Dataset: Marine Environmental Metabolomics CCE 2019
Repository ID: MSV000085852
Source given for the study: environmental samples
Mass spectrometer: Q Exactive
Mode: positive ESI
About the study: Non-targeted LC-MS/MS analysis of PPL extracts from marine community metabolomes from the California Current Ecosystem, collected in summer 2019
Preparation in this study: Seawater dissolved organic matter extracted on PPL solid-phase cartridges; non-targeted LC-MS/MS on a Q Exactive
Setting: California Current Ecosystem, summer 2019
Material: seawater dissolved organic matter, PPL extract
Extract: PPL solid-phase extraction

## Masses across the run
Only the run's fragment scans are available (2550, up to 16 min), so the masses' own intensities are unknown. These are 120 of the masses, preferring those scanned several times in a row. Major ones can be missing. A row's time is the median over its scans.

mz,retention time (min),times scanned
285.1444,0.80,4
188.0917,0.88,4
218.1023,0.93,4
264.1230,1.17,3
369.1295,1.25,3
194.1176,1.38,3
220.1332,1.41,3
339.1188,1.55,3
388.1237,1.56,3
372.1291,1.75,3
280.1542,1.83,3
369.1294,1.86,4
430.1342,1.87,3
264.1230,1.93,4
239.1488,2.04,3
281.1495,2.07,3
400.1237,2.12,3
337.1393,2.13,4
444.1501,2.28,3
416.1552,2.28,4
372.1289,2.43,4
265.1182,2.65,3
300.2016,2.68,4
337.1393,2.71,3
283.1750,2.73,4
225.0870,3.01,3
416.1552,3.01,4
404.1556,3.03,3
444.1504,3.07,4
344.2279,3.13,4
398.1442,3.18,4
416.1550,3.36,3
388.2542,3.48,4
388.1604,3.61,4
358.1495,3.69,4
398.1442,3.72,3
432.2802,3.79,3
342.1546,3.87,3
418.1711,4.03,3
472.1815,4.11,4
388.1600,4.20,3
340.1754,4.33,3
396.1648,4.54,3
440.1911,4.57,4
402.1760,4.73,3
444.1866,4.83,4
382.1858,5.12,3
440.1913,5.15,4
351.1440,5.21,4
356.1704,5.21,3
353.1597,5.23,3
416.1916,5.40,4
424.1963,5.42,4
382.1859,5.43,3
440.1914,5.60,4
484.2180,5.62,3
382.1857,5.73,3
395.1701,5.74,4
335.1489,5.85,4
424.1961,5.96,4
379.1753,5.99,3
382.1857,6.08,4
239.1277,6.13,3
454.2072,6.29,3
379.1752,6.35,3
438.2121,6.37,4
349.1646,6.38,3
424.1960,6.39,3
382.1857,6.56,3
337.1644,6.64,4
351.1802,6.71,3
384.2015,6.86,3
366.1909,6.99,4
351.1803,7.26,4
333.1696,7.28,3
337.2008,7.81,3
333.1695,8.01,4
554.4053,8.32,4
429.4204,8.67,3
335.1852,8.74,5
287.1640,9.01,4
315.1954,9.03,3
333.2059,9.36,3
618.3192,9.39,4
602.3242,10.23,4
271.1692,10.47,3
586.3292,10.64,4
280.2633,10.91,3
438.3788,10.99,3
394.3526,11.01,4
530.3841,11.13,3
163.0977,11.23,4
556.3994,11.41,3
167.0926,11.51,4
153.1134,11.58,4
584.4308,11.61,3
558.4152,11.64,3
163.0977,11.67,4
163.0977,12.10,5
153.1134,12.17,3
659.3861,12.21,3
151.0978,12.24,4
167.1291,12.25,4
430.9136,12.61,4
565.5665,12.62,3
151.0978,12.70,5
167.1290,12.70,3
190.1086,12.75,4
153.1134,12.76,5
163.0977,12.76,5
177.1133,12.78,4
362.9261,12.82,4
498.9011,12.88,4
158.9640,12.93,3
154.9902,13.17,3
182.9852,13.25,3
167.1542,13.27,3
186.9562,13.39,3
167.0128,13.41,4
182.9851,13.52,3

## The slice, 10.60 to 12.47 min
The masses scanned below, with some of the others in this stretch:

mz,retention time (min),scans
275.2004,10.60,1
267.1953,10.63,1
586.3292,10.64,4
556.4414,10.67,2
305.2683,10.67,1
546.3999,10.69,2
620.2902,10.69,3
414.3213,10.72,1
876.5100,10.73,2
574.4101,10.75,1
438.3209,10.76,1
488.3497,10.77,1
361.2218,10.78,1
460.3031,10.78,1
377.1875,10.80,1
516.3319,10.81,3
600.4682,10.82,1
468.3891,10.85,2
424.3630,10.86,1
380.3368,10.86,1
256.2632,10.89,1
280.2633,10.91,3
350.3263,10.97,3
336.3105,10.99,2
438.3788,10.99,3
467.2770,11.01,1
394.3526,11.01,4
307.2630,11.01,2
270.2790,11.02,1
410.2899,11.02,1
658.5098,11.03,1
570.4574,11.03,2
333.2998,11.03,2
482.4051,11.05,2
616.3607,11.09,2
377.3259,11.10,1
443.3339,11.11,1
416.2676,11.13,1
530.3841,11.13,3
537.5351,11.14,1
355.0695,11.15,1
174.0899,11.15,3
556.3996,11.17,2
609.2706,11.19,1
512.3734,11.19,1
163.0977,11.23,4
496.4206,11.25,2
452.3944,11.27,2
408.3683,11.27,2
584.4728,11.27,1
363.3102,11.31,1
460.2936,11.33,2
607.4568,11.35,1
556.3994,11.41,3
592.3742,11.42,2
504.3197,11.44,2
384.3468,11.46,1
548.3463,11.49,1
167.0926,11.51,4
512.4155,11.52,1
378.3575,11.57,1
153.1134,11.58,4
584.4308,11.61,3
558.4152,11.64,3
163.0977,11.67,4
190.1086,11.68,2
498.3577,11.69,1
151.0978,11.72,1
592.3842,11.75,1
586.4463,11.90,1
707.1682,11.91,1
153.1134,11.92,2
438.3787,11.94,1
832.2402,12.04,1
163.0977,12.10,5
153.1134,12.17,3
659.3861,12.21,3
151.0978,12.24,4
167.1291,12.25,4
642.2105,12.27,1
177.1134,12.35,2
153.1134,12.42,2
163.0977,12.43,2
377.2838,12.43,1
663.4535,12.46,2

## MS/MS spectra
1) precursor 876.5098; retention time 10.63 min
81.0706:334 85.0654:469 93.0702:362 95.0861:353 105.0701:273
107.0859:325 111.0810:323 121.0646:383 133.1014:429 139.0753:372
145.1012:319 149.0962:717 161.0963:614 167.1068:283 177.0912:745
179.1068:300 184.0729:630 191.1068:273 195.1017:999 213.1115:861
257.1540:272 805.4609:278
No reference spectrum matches. Formula: undetermined. Low-mass fragments fit 149.0962 C10H13O+, 95.0861 C7H11+, 93.0702 C7H9+, 85.0654 C5H9O+, 81.0706 C6H9+.

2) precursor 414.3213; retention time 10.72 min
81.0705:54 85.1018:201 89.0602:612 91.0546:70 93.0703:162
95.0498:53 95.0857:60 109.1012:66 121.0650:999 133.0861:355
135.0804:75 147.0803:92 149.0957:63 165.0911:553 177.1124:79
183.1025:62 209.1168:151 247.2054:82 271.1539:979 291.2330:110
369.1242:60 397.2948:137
Likely formula C23H40O5 ([M+NH4]+, ion C23H44NO5+).

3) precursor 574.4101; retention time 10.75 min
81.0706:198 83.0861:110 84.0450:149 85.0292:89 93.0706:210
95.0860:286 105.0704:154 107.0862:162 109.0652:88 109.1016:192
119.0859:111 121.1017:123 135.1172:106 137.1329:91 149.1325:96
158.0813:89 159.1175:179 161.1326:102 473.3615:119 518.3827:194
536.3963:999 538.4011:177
Composition C34H56NO6+; not identified further.

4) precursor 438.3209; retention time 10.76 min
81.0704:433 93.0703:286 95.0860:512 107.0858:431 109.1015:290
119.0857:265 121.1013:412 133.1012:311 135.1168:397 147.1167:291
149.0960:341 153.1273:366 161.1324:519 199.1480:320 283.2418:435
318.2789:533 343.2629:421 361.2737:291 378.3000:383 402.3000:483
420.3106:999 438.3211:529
Composition C25H44NO5+; not identified further.

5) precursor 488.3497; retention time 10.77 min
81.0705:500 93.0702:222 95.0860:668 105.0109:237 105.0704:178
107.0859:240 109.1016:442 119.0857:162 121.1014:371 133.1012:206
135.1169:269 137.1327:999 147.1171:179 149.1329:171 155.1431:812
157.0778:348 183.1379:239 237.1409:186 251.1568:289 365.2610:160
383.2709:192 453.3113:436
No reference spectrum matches. Tentative formulas, best first: C26H51NO5P+, score 0.35. Low-mass fragments fit 155.1431 C10H19O+, 137.1327 C10H17+, 109.1016 C8H13+, 95.0860 C7H11+, 81.0705 C6H9+.

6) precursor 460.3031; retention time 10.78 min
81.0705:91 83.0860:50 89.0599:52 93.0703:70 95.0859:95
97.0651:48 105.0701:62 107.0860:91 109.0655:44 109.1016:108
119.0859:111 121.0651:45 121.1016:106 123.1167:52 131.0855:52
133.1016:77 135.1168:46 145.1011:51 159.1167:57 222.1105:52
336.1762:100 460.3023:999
Ion formula probably C25H43NNaO5+. Another ion of the same compound would help confirm this.

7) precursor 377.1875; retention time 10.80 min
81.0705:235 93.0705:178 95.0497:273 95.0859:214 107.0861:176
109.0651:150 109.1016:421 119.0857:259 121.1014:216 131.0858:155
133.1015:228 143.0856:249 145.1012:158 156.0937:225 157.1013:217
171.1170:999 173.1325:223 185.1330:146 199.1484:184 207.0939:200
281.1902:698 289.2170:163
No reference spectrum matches. Tentative formulas, best first: C21H30O4P+, score 0.79; C22H30ClO3+, score 0.12. The first would be C21H29O4P as [M+H]+. Low-mass fragments fit 171.1170 C13H15+, 143.0856 C11H11+, 119.0857 C9H11+, 109.1016 C8H13+, 95.0497 C6H7O+.

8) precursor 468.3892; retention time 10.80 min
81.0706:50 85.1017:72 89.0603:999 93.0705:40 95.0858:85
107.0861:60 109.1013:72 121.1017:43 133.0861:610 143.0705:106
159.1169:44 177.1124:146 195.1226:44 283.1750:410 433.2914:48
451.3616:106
Likely formula C24H50O7 ([M+NH4]+, ion C24H54NO7+).
Structure candidates for C24H50O7 [M+NH4]+, most likely first: Hexaethylene glycol monododecyl ether, CCCCCCCCCCCCOCCOCCOCCOCCOCCOCCO: 0.38; CCCCCCCCCCC(C)OCCOCCOCCOCCOCCOCCO (in silico): 0.05; other: 0.57

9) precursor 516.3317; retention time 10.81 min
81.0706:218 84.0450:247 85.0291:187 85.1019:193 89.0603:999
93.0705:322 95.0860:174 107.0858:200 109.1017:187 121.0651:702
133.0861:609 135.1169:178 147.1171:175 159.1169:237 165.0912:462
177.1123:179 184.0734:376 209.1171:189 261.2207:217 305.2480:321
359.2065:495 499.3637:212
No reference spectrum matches. Tentative formulas, best first: C30H46NO6+, score 0.82. Low-mass fragments fit 159.1169 C12H15+, 121.0651 C8H9O+, 93.0705 C7H9+, 89.0603 C4H9O2+, 84.0450 C4H6NO+.

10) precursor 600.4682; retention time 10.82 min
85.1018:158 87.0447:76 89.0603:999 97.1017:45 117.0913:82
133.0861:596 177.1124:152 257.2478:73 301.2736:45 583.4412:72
[M+NH4]+ of C30H62O10; a weak lead is CCCCCCCCCCOCC(C)OCC(C)OCCOCCOCCOCCOCCOCCOCCO or something close to it.
Structure candidates for C30H62O10 [M+NH4]+, most likely first: CCCCCCCCCCOCC(C)OCC(C)OCCOCCOCCOCCOCCOCCOCCO: 0.39; Polidocanol, CCCCCCCCCCCCOCCOCCOCCOCCOCCOCCOCCOCCOCCO: 0.03; other: 0.58

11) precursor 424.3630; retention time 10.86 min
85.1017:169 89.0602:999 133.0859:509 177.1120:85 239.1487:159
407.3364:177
[M+NH4]+ of C22H46O6; probably Laureth-5, CCCCCCCCCCCCOCCOCCOCCOCCOCCO or a near isomer. Class: Organooxygen compounds.

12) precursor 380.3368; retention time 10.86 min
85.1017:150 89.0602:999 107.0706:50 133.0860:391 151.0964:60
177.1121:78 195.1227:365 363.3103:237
[M+NH4]+ of C20H42O5; probably 3,6,9,12-Tetraoxatetracosan-1-ol, CCCCCCCCCCCCOCCOCCOCCOCCO or a near isomer.

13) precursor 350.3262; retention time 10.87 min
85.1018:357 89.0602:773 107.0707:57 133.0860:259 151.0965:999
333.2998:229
[M+NH4]+ of C19H40O4; a weak lead is 2-[2-(2-tridecoxyethoxy)ethoxy]ethanol, CCCCCCCCCCCCCOCCOCCOCCO or something close to it. Class: Organooxygen compounds.

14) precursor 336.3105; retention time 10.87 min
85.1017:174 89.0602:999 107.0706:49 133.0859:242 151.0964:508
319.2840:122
[M+NH4]+ of C18H38O4; probably Triethylene Glycol Monododecyl Ether, CCCCCCCCCCCCOCCOCCOCCO or a near isomer.

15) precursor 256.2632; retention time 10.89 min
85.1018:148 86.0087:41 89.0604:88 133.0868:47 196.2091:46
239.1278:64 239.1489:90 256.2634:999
Composition C16H34NO+; not identified further. This scan alone may not settle the call.

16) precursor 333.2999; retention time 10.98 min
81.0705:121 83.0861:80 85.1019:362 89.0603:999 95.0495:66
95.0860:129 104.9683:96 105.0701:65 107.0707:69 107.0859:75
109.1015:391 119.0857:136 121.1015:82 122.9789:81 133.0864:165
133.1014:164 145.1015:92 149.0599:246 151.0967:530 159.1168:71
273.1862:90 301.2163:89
Comes out with scan 13, and the two masses fit one molecule, C19H40O4, as [M+NH4]+ there and [M+H]+ here. [M+H]+ of C19H40O4; a weak lead is 2-[2-(2-tridecoxyethoxy)ethoxy]ethanol, CCCCCCCCCCCCCOCCOCCOCCO or something close to it.
Structure candidates for C19H40O4 [M+H]+, most likely first: 2-[2-(2-tridecoxyethoxy)ethoxy]ethanol, CCCCCCCCCCCCCOCCOCCOCCO: 0.17; other: 0.83

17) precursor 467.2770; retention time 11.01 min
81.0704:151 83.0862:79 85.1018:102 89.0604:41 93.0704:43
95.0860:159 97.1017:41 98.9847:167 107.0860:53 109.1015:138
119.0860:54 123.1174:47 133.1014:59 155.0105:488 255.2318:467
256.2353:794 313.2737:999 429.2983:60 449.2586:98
Ion formula probably C22H44O8P+. This scan alone may not settle the call.

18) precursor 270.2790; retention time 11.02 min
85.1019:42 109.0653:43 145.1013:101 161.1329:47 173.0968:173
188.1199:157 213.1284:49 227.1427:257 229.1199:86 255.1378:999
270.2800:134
Composition C17H36NO+; not identified further. This scan alone may not settle the call. Much of the strong signal is not assigned to this ion.

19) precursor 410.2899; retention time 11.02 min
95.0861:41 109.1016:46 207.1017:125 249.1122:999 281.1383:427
Ion formula probably C23H40NO5+. This scan alone may not settle the call. Much of the strong signal is not assigned to this ion.

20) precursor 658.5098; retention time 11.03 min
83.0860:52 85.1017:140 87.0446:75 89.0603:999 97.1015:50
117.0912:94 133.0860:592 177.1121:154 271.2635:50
[M+NH4]+ of C33H68O11; a weak lead is C13-Alcohol-10-ethoxylate, CCCCCCCCCCCCCOCCOCCOCCOCCOCCOCCOCCOCCOCCOCCO or something close to it.
Structure candidates for C33H68O11 [M+NH4]+, most likely first: C13-Alcohol-10-ethoxylate, CCCCCCCCCCCCCOCCOCCOCCOCCOCCOCCOCCOCCOCCOCCO: 0.41; CC(C)CCCCCCCCCCOCCOCCOCCOCCOCCOCCOCCOCCOCCOCCO: 0.05; other: 0.54

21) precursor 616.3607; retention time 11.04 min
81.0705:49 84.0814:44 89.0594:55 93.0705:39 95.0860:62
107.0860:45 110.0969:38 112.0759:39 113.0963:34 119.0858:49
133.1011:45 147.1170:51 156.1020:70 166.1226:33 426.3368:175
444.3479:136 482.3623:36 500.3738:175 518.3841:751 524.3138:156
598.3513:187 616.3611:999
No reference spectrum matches. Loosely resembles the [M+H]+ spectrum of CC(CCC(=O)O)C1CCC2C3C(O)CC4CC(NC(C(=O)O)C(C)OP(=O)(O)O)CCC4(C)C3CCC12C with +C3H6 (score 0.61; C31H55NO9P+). Tentative formulas, best first: C31H55NO9P+, score 0.87. The first would be C31H54NO9P as [M+H]+. Precursor loses H2O to 598.3513, H3PO4 to 518.3841. Low-mass fragments fit 156.1020 C8H14NO2+, 147.1170 C11H15+, 119.0858 C9H11+, 95.0860 C7H11+, 81.0705 C6H9+.

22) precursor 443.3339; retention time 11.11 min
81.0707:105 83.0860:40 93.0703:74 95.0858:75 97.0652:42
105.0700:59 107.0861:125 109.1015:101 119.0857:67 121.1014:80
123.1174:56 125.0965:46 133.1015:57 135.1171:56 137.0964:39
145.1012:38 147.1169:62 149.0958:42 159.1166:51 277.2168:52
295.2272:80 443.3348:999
Ion formula probably C23H48NaO6+. Another ion of the same compound would help confirm this.

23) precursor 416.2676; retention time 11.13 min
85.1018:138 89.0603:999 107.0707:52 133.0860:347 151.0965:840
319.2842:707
[M+NH4]+ of C18H38O7S; probably 2-[2-(2-dodecoxyethoxy)ethoxy]ethyl hydrogen sulfate, CCCCCCCCCCCCOCCOCCOCCOS(=O)(=O)O or a near isomer.

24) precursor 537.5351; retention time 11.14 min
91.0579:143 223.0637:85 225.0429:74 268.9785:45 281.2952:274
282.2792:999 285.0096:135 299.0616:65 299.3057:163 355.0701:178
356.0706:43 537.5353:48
[M+H]+ of C34H68N2O2; a weak lead is N-[2-(hexadecanoylamino)ethyl]hexadecanamide, CCCCCCCCCCCCCCCC(=O)NCCNC(=O)CCCCCCCCCCCCCCC or something close to it.

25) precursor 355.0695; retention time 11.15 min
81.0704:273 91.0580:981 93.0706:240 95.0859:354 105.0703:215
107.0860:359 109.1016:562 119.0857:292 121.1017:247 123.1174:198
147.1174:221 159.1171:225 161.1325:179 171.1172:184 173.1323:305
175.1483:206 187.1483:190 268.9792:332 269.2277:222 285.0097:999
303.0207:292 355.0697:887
Reads as siloxane background ion. This scan alone may not settle the call.

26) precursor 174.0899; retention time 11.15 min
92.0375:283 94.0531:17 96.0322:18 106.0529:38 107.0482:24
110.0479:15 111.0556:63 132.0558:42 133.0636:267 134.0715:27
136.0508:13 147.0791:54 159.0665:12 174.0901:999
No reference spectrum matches. Formula: undetermined. Precursor loses HCN to 147.0791. Low-mass fragments fit 134.0715 C7H8N3+, 132.0558 C7H6N3+.

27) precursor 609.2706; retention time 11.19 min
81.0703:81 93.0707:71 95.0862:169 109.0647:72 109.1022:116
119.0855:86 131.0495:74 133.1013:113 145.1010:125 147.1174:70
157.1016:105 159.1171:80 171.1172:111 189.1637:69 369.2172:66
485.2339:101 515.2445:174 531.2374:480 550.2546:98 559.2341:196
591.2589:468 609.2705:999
Ion formula probably C35H37N4O6+.

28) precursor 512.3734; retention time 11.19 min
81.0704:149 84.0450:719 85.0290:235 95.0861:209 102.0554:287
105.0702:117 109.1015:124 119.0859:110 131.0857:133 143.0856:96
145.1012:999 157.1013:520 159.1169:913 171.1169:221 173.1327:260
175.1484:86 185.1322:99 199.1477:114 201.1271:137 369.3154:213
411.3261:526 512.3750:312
Composition C32H50NO4+; not identified further.

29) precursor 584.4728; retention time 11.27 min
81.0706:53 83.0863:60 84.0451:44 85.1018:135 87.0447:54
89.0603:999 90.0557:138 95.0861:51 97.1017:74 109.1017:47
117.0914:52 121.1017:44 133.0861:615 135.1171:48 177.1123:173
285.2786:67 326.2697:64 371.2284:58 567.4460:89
Composition C30H66NO9+; not identified further.

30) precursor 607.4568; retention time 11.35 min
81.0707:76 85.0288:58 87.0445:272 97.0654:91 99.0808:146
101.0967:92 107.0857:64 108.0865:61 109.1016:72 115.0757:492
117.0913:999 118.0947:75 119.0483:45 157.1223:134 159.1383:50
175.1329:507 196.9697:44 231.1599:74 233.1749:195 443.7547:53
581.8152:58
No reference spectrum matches. Tentative formulas, best first: C36H63O7+, score 0.88. The first would be C36H62O7 as [M+H]+. Low-mass fragments fit 157.1223 C9H17O2+, 117.0913 C6H13O2+, 115.0757 C6H11O2+, 99.0808 C6H11O+, 87.0445 C4H7O2+.

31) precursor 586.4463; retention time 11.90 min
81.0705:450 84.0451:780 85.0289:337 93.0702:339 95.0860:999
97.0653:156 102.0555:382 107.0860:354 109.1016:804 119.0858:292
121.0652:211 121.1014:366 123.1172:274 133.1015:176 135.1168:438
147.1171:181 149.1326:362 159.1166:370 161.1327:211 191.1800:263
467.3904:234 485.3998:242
Composition C36H60NO5+; not identified further.

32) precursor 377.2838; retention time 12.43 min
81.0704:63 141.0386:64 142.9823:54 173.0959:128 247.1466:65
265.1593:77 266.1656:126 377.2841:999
Composition C27H37O+; not identified further. This scan alone may not settle the call.

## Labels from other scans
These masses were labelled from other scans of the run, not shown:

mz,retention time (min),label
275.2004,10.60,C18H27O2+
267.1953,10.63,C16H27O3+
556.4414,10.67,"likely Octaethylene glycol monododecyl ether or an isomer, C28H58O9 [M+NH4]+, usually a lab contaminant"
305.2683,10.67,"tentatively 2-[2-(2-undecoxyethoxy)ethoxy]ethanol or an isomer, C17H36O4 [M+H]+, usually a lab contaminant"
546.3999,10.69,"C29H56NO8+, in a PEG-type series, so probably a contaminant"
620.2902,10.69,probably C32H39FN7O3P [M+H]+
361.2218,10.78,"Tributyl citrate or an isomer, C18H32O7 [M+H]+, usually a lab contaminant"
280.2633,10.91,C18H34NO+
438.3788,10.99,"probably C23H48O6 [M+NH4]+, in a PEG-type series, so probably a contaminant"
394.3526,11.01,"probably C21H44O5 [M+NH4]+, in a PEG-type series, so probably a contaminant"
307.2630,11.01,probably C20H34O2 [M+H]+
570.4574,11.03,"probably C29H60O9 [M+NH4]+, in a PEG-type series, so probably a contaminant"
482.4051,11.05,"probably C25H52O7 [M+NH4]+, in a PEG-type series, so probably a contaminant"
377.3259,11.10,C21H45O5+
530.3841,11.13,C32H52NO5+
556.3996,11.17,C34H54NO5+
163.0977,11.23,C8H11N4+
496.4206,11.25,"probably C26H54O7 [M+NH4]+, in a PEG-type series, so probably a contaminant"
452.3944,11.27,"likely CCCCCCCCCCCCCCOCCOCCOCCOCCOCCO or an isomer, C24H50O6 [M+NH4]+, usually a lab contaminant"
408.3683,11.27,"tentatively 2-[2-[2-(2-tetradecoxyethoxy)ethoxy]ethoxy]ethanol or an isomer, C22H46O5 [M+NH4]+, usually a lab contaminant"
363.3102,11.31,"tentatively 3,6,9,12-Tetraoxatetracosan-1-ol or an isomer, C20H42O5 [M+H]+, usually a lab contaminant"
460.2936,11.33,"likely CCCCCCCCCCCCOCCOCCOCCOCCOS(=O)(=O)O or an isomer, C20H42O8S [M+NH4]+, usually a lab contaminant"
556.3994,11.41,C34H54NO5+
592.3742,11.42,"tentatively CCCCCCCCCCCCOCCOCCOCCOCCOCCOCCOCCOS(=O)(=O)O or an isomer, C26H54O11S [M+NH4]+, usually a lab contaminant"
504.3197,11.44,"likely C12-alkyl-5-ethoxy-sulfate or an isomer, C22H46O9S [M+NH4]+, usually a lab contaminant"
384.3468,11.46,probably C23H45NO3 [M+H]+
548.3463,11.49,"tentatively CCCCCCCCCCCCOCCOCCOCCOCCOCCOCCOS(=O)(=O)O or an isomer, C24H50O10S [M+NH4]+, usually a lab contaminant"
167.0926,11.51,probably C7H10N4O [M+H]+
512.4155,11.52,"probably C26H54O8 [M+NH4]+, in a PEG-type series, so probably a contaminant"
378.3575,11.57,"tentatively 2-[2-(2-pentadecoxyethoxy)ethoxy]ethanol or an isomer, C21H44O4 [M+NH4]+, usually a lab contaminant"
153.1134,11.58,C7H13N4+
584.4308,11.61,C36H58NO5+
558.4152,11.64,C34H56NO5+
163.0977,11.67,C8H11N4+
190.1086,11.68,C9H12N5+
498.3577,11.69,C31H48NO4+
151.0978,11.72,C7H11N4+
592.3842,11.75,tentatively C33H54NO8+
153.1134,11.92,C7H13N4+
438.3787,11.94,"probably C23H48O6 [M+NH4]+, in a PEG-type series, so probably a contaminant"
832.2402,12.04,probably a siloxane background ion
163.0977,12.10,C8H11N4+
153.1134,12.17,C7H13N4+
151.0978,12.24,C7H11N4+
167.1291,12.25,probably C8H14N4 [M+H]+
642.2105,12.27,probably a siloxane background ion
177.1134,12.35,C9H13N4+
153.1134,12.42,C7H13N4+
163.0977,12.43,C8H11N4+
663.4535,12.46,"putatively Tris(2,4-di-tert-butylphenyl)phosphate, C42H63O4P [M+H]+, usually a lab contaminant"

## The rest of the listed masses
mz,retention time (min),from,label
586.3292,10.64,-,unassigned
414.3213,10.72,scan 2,"probably C23H40O5 [M+NH4]+, in a PEG-type series, so probably a contaminant"
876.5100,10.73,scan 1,unassigned
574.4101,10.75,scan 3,C34H56NO6+
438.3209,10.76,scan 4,C25H44NO5+
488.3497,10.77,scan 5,unassigned
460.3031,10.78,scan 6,tentatively C25H43NNaO5+
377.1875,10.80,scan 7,unassigned
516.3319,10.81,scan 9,unassigned
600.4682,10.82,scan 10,"tentatively CCCCCCCCCCOCC(C)OCC(C)OCCOCCOCCOCCOCCOCCOCCO or an isomer, C30H62O10 [M+NH4]+, usually a lab contaminant"
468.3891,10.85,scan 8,"probably C24H50O7 [M+NH4]+, in a PEG-type series, so probably a contaminant"
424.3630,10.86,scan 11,"likely Laureth-5 or an isomer, C22H46O6 [M+NH4]+, usually a lab contaminant"
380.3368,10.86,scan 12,"likely 3,6,9,12-Tetraoxatetracosan-1-ol or an isomer, C20H42O5 [M+NH4]+, usually a lab contaminant"
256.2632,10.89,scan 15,probably C16H34NO+
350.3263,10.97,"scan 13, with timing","probably [M+NH4]+ of the molecule that gives 333.2998 (tentatively 2-[2-(2-tridecoxyethoxy)ethoxy]ethanol or an isomer), usually a lab contaminant"
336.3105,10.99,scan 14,"likely Triethylene Glycol Monododecyl Ether or an isomer, C18H38O4 [M+NH4]+, usually a lab contaminant"
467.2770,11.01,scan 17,tentatively C22H44O8P+
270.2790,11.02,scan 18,probably C17H36NO+ (the spectrum may be mixed)
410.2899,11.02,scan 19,tentatively C23H40NO5+ (the spectrum may be mixed)
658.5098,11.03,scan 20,"tentatively C13-Alcohol-10-ethoxylate or an isomer, C33H68O11 [M+NH4]+, usually a lab contaminant"
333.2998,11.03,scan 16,"tentatively 2-[2-(2-tridecoxyethoxy)ethoxy]ethanol or an isomer, C19H40O4 [M+H]+, usually a lab contaminant"
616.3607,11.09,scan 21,unassigned
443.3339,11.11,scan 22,tentatively C23H48NaO6+
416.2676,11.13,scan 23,"likely 2-[2-(2-dodecoxyethoxy)ethoxy]ethyl hydrogen sulfate or an isomer, C18H38O7S [M+NH4]+, usually a lab contaminant"
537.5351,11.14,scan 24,"tentatively N-[2-(hexadecanoylamino)ethyl]hexadecanamide or an isomer, C34H68N2O2 [M+H]+, usually a lab contaminant"
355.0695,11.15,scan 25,probably a siloxane background ion
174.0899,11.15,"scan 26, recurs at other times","unassigned (perhaps background, or a peak's tail)"
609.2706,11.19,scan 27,tentatively C35H37N4O6+
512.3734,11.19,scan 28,C32H50NO4+
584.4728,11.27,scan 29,"C30H66NO9+, in a PEG-type series, so probably a contaminant"
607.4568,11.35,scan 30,unassigned
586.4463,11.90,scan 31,C36H60NO5+
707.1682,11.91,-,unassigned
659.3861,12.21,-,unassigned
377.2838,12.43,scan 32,probably C27H37O+

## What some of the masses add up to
- At 11.03 min, 2 masses probably come from one molecule, tentatively 2-[2-(2-tridecoxyethoxy)ethoxy]ethanol or an isomer (C19H40O4), usually a lab contaminant: 333.2998 [M+H]+ and 350.3263 [M+NH4]+.